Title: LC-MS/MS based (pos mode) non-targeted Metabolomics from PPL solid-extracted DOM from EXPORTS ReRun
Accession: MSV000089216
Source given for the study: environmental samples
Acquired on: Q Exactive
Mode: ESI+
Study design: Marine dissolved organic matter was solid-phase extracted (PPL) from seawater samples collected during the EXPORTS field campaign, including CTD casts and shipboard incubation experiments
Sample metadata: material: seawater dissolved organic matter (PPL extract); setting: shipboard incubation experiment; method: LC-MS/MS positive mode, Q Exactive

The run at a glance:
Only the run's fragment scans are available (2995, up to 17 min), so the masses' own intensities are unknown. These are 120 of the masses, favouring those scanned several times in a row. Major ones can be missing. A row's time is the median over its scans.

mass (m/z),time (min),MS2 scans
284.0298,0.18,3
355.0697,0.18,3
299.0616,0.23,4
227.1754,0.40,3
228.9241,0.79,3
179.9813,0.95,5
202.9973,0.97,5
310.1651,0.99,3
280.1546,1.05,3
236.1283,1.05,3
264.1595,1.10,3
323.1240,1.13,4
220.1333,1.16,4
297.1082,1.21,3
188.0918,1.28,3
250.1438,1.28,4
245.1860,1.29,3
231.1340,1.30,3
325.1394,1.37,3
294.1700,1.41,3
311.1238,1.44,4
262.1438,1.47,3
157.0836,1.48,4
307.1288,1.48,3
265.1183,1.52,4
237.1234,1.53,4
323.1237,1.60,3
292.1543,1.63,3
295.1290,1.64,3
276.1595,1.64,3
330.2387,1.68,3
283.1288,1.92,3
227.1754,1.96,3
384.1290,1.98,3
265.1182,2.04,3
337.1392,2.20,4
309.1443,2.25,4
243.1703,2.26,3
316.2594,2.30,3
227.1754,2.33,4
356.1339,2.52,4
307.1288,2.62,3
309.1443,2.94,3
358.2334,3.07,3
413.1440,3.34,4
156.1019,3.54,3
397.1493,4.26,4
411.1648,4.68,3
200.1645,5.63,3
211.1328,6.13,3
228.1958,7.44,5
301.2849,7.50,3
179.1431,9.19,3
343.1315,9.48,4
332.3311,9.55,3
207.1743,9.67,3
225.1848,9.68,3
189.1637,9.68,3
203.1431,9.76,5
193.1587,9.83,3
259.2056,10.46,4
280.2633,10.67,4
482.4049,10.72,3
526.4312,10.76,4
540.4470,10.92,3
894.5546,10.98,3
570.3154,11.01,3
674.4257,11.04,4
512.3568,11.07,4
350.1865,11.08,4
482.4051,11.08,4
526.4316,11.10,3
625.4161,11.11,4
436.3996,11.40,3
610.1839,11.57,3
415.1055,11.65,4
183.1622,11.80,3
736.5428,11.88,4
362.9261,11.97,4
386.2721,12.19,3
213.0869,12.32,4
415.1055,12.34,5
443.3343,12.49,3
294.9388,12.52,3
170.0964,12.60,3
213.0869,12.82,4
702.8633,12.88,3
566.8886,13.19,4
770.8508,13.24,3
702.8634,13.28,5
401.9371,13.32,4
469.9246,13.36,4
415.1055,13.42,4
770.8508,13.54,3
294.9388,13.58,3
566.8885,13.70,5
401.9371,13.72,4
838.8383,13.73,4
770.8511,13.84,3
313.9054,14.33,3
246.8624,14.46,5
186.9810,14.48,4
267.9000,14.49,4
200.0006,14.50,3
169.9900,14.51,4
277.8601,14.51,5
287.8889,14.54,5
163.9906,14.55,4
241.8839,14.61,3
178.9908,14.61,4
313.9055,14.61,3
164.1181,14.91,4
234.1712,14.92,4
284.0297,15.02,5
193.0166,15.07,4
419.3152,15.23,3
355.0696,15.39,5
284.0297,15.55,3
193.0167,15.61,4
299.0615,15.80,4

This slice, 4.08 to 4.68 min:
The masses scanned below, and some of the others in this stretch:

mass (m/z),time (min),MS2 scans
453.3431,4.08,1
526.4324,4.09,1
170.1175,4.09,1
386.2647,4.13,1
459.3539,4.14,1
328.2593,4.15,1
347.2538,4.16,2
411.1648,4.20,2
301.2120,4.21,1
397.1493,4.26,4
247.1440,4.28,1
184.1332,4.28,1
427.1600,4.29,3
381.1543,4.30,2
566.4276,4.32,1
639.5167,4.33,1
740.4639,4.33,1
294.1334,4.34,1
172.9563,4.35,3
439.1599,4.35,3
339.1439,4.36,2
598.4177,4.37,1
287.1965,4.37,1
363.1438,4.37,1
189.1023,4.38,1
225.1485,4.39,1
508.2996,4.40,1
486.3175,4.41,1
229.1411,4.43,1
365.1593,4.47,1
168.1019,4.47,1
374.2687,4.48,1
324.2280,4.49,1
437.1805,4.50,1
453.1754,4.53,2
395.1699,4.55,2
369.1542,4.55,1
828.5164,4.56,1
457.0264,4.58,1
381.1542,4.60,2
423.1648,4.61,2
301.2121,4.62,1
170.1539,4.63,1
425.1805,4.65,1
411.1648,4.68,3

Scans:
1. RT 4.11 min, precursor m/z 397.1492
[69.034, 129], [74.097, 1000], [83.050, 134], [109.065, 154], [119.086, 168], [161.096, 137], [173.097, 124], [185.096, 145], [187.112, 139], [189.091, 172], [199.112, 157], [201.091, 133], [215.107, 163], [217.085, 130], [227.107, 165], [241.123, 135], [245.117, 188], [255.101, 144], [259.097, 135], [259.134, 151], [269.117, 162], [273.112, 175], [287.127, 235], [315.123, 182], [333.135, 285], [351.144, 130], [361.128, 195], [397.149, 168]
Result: Ion C19H25O9+, likely [M+H]+ of C19H24O9; structure open.
Annotated peaks:
m/z 397.149 precursor
m/z 361.128 C19H21O7+ (2 H2O lost)
m/z 351.144 C18H23O7+ (CH2O2 lost)
m/z 315.123 C18H19O5+
m/z 259.134 C16H19O3+ (C3H6O6 lost)
m/z 259.097 C15H15O4+ (C4H10O5 lost)
m/z 255.101 C16H15O3+
m/z 245.117 C15H17O3+ (C4H8O6 lost)
m/z 241.123 C16H17O2+ (C3H8O7 lost)
m/z 227.107 C15H15O2+ (C4H10O7 lost)
m/z 215.107 C14H15O2+ (C5H10O7 lost)
m/z 201.091 C13H13O2+ (C6H12O7 lost)
m/z 199.112 C14H15O+ (C5H10O8 lost)
m/z 189.091 C12H13O2+
m/z 187.112 C13H15O+
m/z 185.096 C13H13O+
m/z 173.097 C12H13O+
m/z 161.096 C11H13O+
m/z 119.086 C9H11+
m/z 109.065 C7H9O+
m/z 83.050 C5H7O+
m/z 69.034 C4H5O+

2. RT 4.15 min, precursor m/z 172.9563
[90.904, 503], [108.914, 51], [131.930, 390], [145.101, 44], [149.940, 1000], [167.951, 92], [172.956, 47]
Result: Likely inorganic or metal-containing ion.

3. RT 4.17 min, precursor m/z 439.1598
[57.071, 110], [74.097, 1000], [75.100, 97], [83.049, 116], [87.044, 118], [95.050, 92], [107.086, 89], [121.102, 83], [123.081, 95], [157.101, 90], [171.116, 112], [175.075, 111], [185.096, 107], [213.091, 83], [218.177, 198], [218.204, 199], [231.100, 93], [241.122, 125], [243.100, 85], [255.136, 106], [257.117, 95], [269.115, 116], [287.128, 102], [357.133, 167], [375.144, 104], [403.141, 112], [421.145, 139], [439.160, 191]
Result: Ion formula probably C21H27O10+. This scan alone may not settle the call.

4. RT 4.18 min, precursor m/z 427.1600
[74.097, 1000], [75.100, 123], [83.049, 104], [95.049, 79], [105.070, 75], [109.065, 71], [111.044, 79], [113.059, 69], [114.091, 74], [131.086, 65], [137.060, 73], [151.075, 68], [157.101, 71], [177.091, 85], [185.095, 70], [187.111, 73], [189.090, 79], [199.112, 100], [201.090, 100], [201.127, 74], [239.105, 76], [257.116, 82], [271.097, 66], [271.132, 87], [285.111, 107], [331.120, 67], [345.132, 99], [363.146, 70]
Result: Ion formula C20H27O10+; adduct and structure open. This ion alone may not settle the call. Some main peaks are unassigned, so the spectrum may be mixed.

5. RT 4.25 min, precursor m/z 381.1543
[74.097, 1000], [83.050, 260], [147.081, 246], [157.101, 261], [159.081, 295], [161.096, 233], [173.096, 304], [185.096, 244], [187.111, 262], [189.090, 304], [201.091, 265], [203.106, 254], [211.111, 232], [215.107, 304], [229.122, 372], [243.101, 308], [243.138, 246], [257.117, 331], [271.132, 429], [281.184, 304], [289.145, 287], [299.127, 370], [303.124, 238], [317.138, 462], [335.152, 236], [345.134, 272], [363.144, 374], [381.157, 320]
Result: Ion C19H25O8+, likely [M+H]+ of C19H24O8; structure open.
Annotated peaks:
m/z 381.157 precursor
m/z 363.144 C19H23O7+ (H2O lost)
m/z 345.134 C19H21O6+ (2 H2O lost)
m/z 317.138 C18H21O5+ (CH2O2 + H2O lost)
m/z 303.124 C17H19O5+ (C2H6O3 lost)
m/z 289.145 C17H21O4+ (C2H4O4 lost)
m/z 243.138 C16H19O2+ (C3H6O6 lost)
m/z 243.101 C15H15O3+ (C4H10O5 lost)
m/z 229.122 C15H17O2+ (C4H8O6 lost)
m/z 215.107 C14H15O2+ (C5H10O6 lost)
m/z 201.091 C13H13O2+ (C6H12O6 lost)
m/z 187.111 C13H15O+ (C6H10O7 lost)
m/z 185.096 C13H13O+ (C6H12O7 lost)
m/z 173.096 C12H13O+
m/z 161.096 C11H13O+
m/z 159.081 C11H11O+
m/z 157.101 C12H13+
m/z 147.081 C10H11O+
m/z 83.050 C5H7O+

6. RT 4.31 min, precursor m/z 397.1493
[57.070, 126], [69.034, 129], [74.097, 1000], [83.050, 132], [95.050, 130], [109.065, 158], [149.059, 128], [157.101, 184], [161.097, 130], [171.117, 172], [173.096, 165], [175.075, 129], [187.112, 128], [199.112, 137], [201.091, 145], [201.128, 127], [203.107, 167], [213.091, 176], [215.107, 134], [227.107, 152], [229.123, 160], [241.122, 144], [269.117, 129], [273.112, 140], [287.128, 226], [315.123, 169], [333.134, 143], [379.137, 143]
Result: Ion C19H25O9+, likely [M+H]+ of C19H24O9; structure open.
Annotated peaks:
m/z 333.134 C18H21O6+ (CH2O2 + H2O lost)
m/z 315.123 C18H19O5+
m/z 287.128 C17H19O4+ (C2H6O5 lost)
m/z 273.112 C16H17O4+ (C3H8O5 lost)
m/z 269.117 C17H17O3+
m/z 241.122 C16H17O2+ (C3H8O7 lost)
m/z 229.123 C15H17O2+ (C4H8O7 lost)
m/z 227.107 C15H15O2+ (C4H10O7 lost)
m/z 215.107 C14H15O2+ (C5H10O7 lost)
m/z 213.091 C14H13O2+ (C5H12O7 lost)
m/z 203.107 C13H15O2+ (C6H10O7 lost)
m/z 201.128 C14H17O+ (C5H8O8 lost)
m/z 201.091 C13H13O2+ (C6H12O7 lost)
m/z 199.112 C14H15O+ (C5H10O8 lost)
m/z 187.112 C13H15O+
m/z 175.075 C11H11O2+
m/z 173.096 C12H13O+
m/z 171.117 C13H15+
m/z 161.097 C11H13O+
m/z 157.101 C12H13+
m/z 149.059 C9H9O2+
m/z 109.065 C7H9O+
m/z 95.050 C6H7O+
m/z 83.050 C5H7O+
m/z 69.034 C4H5O+
m/z 57.070 C4H9+

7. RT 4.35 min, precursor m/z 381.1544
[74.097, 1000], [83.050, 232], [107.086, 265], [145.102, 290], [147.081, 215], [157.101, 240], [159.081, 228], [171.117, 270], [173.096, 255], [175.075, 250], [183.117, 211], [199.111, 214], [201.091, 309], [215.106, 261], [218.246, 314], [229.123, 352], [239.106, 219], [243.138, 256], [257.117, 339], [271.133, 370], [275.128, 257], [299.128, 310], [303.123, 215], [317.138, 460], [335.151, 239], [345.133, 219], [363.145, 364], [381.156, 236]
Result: Ion C19H25O8+, likely [M+H]+ of C19H24O8; structure open.
Annotated peaks:
m/z 381.156 precursor
m/z 363.145 C19H23O7+ (H2O lost)
m/z 335.151 C18H23O6+ (CH2O2 lost)
m/z 317.138 C18H21O5+ (CH2O2 + H2O lost)
m/z 303.123 C17H19O5+ (C2H6O3 lost)
m/z 299.128 C18H19O4+
m/z 275.128 C16H19O4+ (C3H6O4 lost)
m/z 271.133 C17H19O3+ (C2H6O5 lost)
m/z 257.117 C16H17O3+ (C3H8O5 lost)
m/z 243.138 C16H19O2+ (C3H6O6 lost)
m/z 239.106 C16H15O2+
m/z 229.123 C15H17O2+ (C4H8O6 lost)
m/z 215.106 C14H15O2+ (C5H10O6 lost)
m/z 201.091 C13H13O2+ (C6H12O6 lost)
m/z 199.111 C14H15O+ (C5H10O7 lost)
m/z 183.117 C14H15+ (C5H10O8 lost)
m/z 175.075 C11H11O2+
m/z 173.096 C12H13O+
m/z 171.117 C13H15+
m/z 159.081 C11H11O+
m/z 157.101 C12H13+
m/z 147.081 C10H11O+
m/z 145.102 C11H13+
m/z 107.086 C8H11+
m/z 83.050 C5H7O+

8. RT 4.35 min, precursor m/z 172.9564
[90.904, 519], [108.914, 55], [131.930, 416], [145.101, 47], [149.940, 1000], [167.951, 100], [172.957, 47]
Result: Likely inorganic or metal-containing ion.

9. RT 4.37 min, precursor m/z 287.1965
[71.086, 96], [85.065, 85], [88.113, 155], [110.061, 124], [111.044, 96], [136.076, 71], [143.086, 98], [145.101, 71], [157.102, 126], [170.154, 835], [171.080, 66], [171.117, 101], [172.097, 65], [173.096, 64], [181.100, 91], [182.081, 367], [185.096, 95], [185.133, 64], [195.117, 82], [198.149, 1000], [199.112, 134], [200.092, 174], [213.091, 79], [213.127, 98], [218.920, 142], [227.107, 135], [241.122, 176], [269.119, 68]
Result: Ion C14H27N2O4+, likely [M+H]+ of C14H26N2O4; structure open. Class: Carboxylic acids and derivatives.
Annotated peaks:
m/z 200.092 C9H14NO4+ (C5H13N lost)
m/z 198.149 C11H20NO2+ (C3H7NO2 lost)
m/z 173.096 C12H13O+
m/z 172.097 C8H14NO3+ (C6H13NO lost)
m/z 171.117 C13H15+
m/z 170.154 C10H20NO+ (C4H7NO3 lost)
m/z 157.102 C12H13+
m/z 145.101 C11H13+
m/z 143.086 C11H11+
m/z 136.076 C8H10NO+
m/z 111.044 C6H7O2+ (C8H20N2O2 lost)
m/z 110.061 C6H8NO+ (C8H19NO3 lost)
m/z 88.113 C5H14N+ (C9H13NO4 lost)
m/z 85.065 C5H9O+
m/z 71.086 C5H11+

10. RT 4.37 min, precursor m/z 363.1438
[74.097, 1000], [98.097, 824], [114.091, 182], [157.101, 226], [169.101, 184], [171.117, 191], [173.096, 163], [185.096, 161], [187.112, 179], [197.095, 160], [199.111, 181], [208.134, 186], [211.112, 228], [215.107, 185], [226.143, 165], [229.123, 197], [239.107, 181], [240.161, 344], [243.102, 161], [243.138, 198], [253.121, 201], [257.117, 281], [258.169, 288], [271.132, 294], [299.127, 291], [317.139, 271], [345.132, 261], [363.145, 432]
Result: Elutes with scan 5, and together they fit one molecule, C19H24O8, as [M+H]+ there and [M+H-H2O]+ here. That would make the ion C19H23O7+.

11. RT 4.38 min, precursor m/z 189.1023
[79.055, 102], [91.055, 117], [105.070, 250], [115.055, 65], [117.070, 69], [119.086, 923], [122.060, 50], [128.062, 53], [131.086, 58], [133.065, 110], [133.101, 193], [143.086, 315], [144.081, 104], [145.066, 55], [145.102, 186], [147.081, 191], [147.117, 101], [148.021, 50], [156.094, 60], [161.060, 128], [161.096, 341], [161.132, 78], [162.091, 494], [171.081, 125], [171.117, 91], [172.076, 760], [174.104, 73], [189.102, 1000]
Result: Ion formula C11H13N2O+; adduct and structure open.
Annotated peaks:
m/z 189.102 precursor
m/z 172.076 C11H10NO+ (NH3 lost)
m/z 162.091 C10H12NO+ (HCN lost)
m/z 147.081 C10H11O+ (CH2N2 lost)
m/z 145.066 C10H9O+ (CH4N2 lost)
m/z 144.081 C10H10N+ (CH3NO lost)
m/z 133.101 C10H13+ (CN2O lost)
m/z 133.065 C9H9O+ (C2H4N2 lost)
m/z 131.086 C10H11+ (CH2N2O lost)
m/z 122.060 C7H8NO+ (C4H5N lost)
m/z 119.086 C9H11+ (C2H2N2O lost)
m/z 117.070 C9H9+ (C2H4N2O lost)
m/z 115.055 C9H7+ (C2H6N2O lost)
m/z 105.070 C8H9+ (C3H4N2O lost)
m/z 91.055 C7H7+ (C4H6N2O lost)
m/z 79.055 C6H7+ (C5H6N2O lost)

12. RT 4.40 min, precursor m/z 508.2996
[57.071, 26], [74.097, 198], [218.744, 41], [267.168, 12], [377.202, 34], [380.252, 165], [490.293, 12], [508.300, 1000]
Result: Ion C24H43N3NaO7+, likely [M+Na]+ of C24H43N3O7; structure open. Class: Carboxylic acids and derivatives. This ion alone may not settle the call.
Annotated peaks:
m/z 508.300 precursor
m/z 380.252 C18H35N3NaO4+ (C6H8O3 lost)
m/z 267.168 C12H24N2NaO3+
m/z 74.097 C4H12N+
m/z 57.071 C4H9+

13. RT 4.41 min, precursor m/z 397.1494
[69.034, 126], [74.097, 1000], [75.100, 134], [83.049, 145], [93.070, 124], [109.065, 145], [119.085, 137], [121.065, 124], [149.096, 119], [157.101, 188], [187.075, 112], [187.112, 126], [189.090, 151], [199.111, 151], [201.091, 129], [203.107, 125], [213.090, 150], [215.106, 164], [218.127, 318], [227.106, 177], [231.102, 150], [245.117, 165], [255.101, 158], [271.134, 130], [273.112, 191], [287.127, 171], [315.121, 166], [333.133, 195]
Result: Ion C19H25O9+, likely [M+H]+ of C19H24O9; structure open.
Annotated peaks:
m/z 333.133 C18H21O6+ (CH2O2 + H2O lost)
m/z 273.112 C16H17O4+ (C3H8O5 lost)
m/z 271.134 C17H19O3+ (C2H6O6 lost)
m/z 255.101 C16H15O3+
m/z 245.117 C15H17O3+ (C4H8O6 lost)
m/z 231.102 C14H15O3+ (C5H10O6 lost)
m/z 215.106 C14H15O2+ (C5H10O7 lost)
m/z 203.107 C13H15O2+ (C6H10O7 lost)
m/z 201.091 C13H13O2+ (C6H12O7 lost)
m/z 199.111 C14H15O+ (C5H10O8 lost)
m/z 187.112 C13H15O+
m/z 157.101 C12H13+
m/z 149.096 C10H13O+
m/z 121.065 C8H9O+
m/z 119.085 C9H11+
m/z 109.065 C7H9O+
m/z 93.070 C7H9+
m/z 83.049 C5H7O+
m/z 69.034 C4H5O+

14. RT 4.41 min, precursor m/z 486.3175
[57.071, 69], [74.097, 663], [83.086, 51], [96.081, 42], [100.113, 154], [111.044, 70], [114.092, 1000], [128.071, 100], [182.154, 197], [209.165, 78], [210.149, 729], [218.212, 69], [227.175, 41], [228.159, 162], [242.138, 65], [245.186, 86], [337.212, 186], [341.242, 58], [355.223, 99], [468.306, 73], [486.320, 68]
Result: Comes out with scan 12, and together they fit one molecule, C24H43N3O7, as [M+Na]+ there and [M+H]+ here. Tentatively O=C(O)CCCCCNC(=O)CCCCCNC(=O)CCCCCNC(=O)CCCCC(=O)O (C24H43N3O7, [M+H]+).
Annotated peaks:
m/z 486.320 precursor
m/z 355.223 C18H31N2O5+ (C6H13NO2 lost)
m/z 245.186 C12H25N2O3+
m/z 242.138 C12H20NO4+
m/z 228.159 C12H22NO3+
m/z 218.212 C12H28NO2+
m/z 210.149 C12H20NO2+
m/z 209.165 C12H21N2O+
m/z 182.154 C11H20NO+
m/z 128.071 C6H10NO2+
m/z 114.092 C6H12NO+
m/z 111.044 C6H7O2+
m/z 100.113 C6H14N+
m/z 96.081 C6H10N+
m/z 83.086 C6H11+
m/z 74.097 C4H12N+
m/z 57.071 C4H9+
Ranked candidates for C24H43N3O7 [M+H]+:
O=C(O)CCCCCNC(=O)CCCCCNC(=O)CCCCCNC(=O)CCCCC(=O)O, p=0.51
O=C(O)CCCCCNC(=O)CCCCC(=O)NCCCCCCNC(=O)CCCCC(=O)O (in silico), p=0.03
other, p=0.46

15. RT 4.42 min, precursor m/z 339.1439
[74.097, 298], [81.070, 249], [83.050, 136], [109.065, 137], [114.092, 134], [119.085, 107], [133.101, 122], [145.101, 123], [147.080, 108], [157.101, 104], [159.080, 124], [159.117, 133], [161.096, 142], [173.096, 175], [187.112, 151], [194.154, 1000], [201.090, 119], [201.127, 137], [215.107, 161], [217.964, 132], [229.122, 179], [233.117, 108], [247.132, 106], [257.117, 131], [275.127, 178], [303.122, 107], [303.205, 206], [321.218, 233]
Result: Ion C17H23O7+, likely [M+H]+ of C17H22O7; structure open.

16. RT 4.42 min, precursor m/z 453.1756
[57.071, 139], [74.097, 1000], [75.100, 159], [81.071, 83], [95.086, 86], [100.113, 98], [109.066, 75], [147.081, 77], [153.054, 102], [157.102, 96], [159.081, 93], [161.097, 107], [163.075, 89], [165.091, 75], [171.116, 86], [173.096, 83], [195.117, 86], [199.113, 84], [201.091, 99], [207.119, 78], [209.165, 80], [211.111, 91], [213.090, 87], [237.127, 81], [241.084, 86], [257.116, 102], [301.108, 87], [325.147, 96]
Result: Ion formula probably C22H29O10+. This scan alone may not settle the call. Some main peaks are unassigned, so the spectrum may be mixed.

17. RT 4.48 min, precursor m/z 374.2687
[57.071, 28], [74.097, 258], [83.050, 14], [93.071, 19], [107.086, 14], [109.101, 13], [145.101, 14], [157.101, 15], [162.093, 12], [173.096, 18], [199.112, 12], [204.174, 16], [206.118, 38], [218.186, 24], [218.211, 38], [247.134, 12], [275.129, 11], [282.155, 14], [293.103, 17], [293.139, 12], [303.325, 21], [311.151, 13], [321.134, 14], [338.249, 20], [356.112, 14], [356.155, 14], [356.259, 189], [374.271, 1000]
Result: Ion formula C23H36NO3+; adduct and structure open.
Annotated peaks:
m/z 374.271 precursor
m/z 356.259 C23H34NO2+ (H2O lost)
m/z 338.249 C23H32NO+ (2 H2O lost)
m/z 247.134 C15H19O3+ (C8H17N lost)
m/z 218.211 C12H28NO2+ (C11H8O lost)
m/z 206.118 C12H16NO2+ (C11H20O lost)
m/z 204.174 C14H22N+ (C9H14O3 lost)
m/z 199.112 C14H15O+ (C9H21NO2 lost)
m/z 173.096 C12H13O+
m/z 157.101 C12H13+
m/z 145.101 C11H13+
m/z 109.101 C8H13+
m/z 107.086 C8H11+
m/z 93.071 C7H9+
m/z 83.050 C5H7O+
m/z 74.097 C4H12N+
m/z 57.071 C4H9+

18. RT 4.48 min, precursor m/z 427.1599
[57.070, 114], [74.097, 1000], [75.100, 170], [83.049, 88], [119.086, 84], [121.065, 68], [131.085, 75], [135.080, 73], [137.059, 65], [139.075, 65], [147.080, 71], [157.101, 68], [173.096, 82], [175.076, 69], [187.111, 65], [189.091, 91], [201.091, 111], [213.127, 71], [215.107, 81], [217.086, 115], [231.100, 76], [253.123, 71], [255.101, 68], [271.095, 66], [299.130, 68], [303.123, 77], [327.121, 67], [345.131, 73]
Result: Ion C20H27O10+, likely [M+H]+ of C20H26O10; structure open. Some main peaks are unassigned, so the spectrum may be mixed.

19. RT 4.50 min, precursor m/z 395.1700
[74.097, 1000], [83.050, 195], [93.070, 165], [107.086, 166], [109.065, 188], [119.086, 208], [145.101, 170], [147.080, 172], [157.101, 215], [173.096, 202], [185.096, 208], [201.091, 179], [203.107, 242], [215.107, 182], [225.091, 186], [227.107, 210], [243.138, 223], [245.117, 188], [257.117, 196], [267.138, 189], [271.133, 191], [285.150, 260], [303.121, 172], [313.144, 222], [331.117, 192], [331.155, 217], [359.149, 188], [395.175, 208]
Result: Ion C20H27O8+, likely [M+H]+ of C20H26O8; structure open.
Annotated peaks:
m/z 395.175 precursor
m/z 359.149 C20H23O6+ (2 H2O lost)
m/z 331.155 C19H23O5+ (CH2O2 + H2O lost)
m/z 313.144 C19H21O4+
m/z 285.150 C18H21O3+ (C2H6O5 lost)
m/z 271.133 C17H19O3+ (C3H8O5 lost)
m/z 267.138 C18H19O2+
m/z 257.117 C16H17O3+ (C4H10O5 lost)
m/z 245.117 C15H17O3+ (C5H10O5 lost)
m/z 243.138 C16H19O2+ (C4H8O6 lost)
m/z 227.107 C15H15O2+ (C5H12O6 lost)
m/z 215.107 C14H15O2+ (C6H12O6 lost)
m/z 203.107 C13H15O2+ (C7H12O6 lost)
m/z 201.091 C13H13O2+ (C7H14O6 lost)
m/z 185.096 C13H13O+
m/z 173.096 C12H13O+
m/z 157.101 C12H13+
m/z 147.080 C10H11O+
m/z 145.101 C11H13+
m/z 119.086 C9H11+
m/z 109.065 C7H9O+
m/z 107.086 C8H11+
m/z 93.070 C7H9+
m/z 83.050 C5H7O+
Ranked candidates for C20H26O8 [M+H]+:
Glaucarubolone, CC1=CC(=O)C(O)C2(C)C1CC1OC(=O)C(O)C3C(C)C(O)C4(O)OCC13C42, p=0.13
CC1=CC(=O)CC2(C)C1CC1OC(=O)C(O)C3(O)C4(C)OCC13C2C(O)C4O, p=0.03
other, p=0.84

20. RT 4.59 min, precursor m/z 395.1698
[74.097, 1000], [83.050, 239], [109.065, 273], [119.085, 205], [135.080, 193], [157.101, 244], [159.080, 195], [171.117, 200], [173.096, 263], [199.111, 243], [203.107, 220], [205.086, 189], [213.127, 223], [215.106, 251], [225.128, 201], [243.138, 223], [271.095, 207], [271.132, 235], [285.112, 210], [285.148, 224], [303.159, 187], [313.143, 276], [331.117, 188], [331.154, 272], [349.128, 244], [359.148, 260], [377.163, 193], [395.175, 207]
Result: Ion C20H27O8+, likely [M+H]+ of C20H26O8; structure open.
Annotated peaks:
m/z 395.175 precursor
m/z 349.128 C18H21O7+ (C2H6O lost)
m/z 285.112 C17H17O4+
m/z 243.138 C16H19O2+ (C4H8O6 lost)
m/z 225.128 C16H17O+ (C4H10O7 lost)
m/z 205.086 C12H13O3+ (C8H14O5 lost)
m/z 203.107 C13H15O2+ (C7H12O6 lost)
m/z 199.111 C14H15O+ (C6H12O7 lost)
m/z 173.096 C12H13O+
m/z 171.117 C13H15+
m/z 159.080 C11H11O+
m/z 157.101 C12H13+
m/z 135.080 C9H11O+
m/z 119.085 C9H11+
m/z 109.065 C7H9O+
m/z 83.050 C5H7O+
Ranked candidates for C20H26O8 [M+H]+:
Glaucarubolone, CC1=CC(=O)C(O)C2(C)C1CC1OC(=O)C(O)C3C(C)C(O)C4(O)OCC13C42, p=0.13
CC1=CC(=O)CC2(C)C1CC1OC(=O)C(O)C3(O)C4(C)OCC13C2C(O)C4O, p=0.03
other, p=0.84

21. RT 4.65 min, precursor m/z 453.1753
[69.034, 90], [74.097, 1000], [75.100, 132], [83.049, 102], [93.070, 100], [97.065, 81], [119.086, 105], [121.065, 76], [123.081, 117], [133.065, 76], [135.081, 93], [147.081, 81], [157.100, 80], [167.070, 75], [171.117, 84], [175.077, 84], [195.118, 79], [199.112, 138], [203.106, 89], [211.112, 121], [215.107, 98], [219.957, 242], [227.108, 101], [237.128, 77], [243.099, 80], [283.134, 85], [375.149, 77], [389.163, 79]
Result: Ion formula probably C22H29O10+. This ion alone may not settle the call. Some main peaks are unassigned, so the spectrum may be mixed.

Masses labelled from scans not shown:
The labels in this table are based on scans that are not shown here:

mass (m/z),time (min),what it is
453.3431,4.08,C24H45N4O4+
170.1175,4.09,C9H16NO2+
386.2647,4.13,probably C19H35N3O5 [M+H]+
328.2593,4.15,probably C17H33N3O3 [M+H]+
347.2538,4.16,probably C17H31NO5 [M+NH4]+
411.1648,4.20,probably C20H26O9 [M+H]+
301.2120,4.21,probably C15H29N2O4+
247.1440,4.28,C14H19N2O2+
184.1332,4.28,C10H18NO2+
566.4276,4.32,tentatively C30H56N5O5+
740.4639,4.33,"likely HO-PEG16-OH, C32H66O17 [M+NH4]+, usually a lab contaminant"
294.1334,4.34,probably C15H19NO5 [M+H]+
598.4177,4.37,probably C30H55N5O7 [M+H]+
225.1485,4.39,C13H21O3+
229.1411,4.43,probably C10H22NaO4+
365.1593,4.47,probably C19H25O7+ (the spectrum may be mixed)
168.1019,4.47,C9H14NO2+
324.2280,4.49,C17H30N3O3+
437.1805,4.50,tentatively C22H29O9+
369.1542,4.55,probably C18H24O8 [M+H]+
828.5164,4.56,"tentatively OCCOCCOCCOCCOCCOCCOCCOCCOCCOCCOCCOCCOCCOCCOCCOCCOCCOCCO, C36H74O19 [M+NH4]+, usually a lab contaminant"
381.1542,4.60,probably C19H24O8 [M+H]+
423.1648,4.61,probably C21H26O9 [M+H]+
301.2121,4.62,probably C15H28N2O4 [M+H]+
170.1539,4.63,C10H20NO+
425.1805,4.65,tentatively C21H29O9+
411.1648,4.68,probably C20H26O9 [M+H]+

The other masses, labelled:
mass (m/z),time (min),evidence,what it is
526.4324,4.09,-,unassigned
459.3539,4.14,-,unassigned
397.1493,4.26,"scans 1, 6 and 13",probably C19H24O9 [M+H]+
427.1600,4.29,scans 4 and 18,probably C20H26O10 [M+H]+ (the spectrum may be mixed)
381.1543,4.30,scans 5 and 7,probably C19H24O8 [M+H]+
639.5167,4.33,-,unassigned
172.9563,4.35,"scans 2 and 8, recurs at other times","probably an inorganic or metal-containing ion (perhaps background, or a peak's tail)"
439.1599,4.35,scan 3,tentatively C21H27O10+
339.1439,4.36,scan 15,probably C17H22O7 [M+H]+
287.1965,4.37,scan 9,probably C14H26N2O4 [M+H]+
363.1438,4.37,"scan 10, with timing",probably [M+H-H2O]+ of the molecule that gives 381.1543 (C19H24O8)
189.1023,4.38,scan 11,C11H13N2O+
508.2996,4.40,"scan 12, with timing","probably [M+Na]+ of the molecule that gives 486.3175 (C24H43N3O7), usually a lab contaminant"
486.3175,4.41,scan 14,"tentatively O=C(O)CCCCCNC(=O)CCCCCNC(=O)CCCCCNC(=O)CCCCC(=O)O, C24H43N3O7 [M+H]+, usually a lab contaminant"
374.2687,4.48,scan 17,C23H36NO3+
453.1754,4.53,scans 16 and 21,tentatively C22H29O10+ (the spectrum may be mixed)
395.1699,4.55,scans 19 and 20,probably C20H26O8 [M+H]+
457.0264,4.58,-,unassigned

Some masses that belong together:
- At 4.30 min, 2 masses probably come from one molecule, C19H24O8: 381.1543 [M+H]+ and 363.1438 [M+H-H2O]+.
- At 4.41 min, 2 masses probably come from one molecule, tentatively O=C(O)CCCCCNC(=O)CCCCCNC(=O)CCCCCNC(=O)CCCCC(=O)O (C24H43N3O7), usually a lab contaminant: 486.3175 [M+H]+ and 508.2996 [M+Na]+.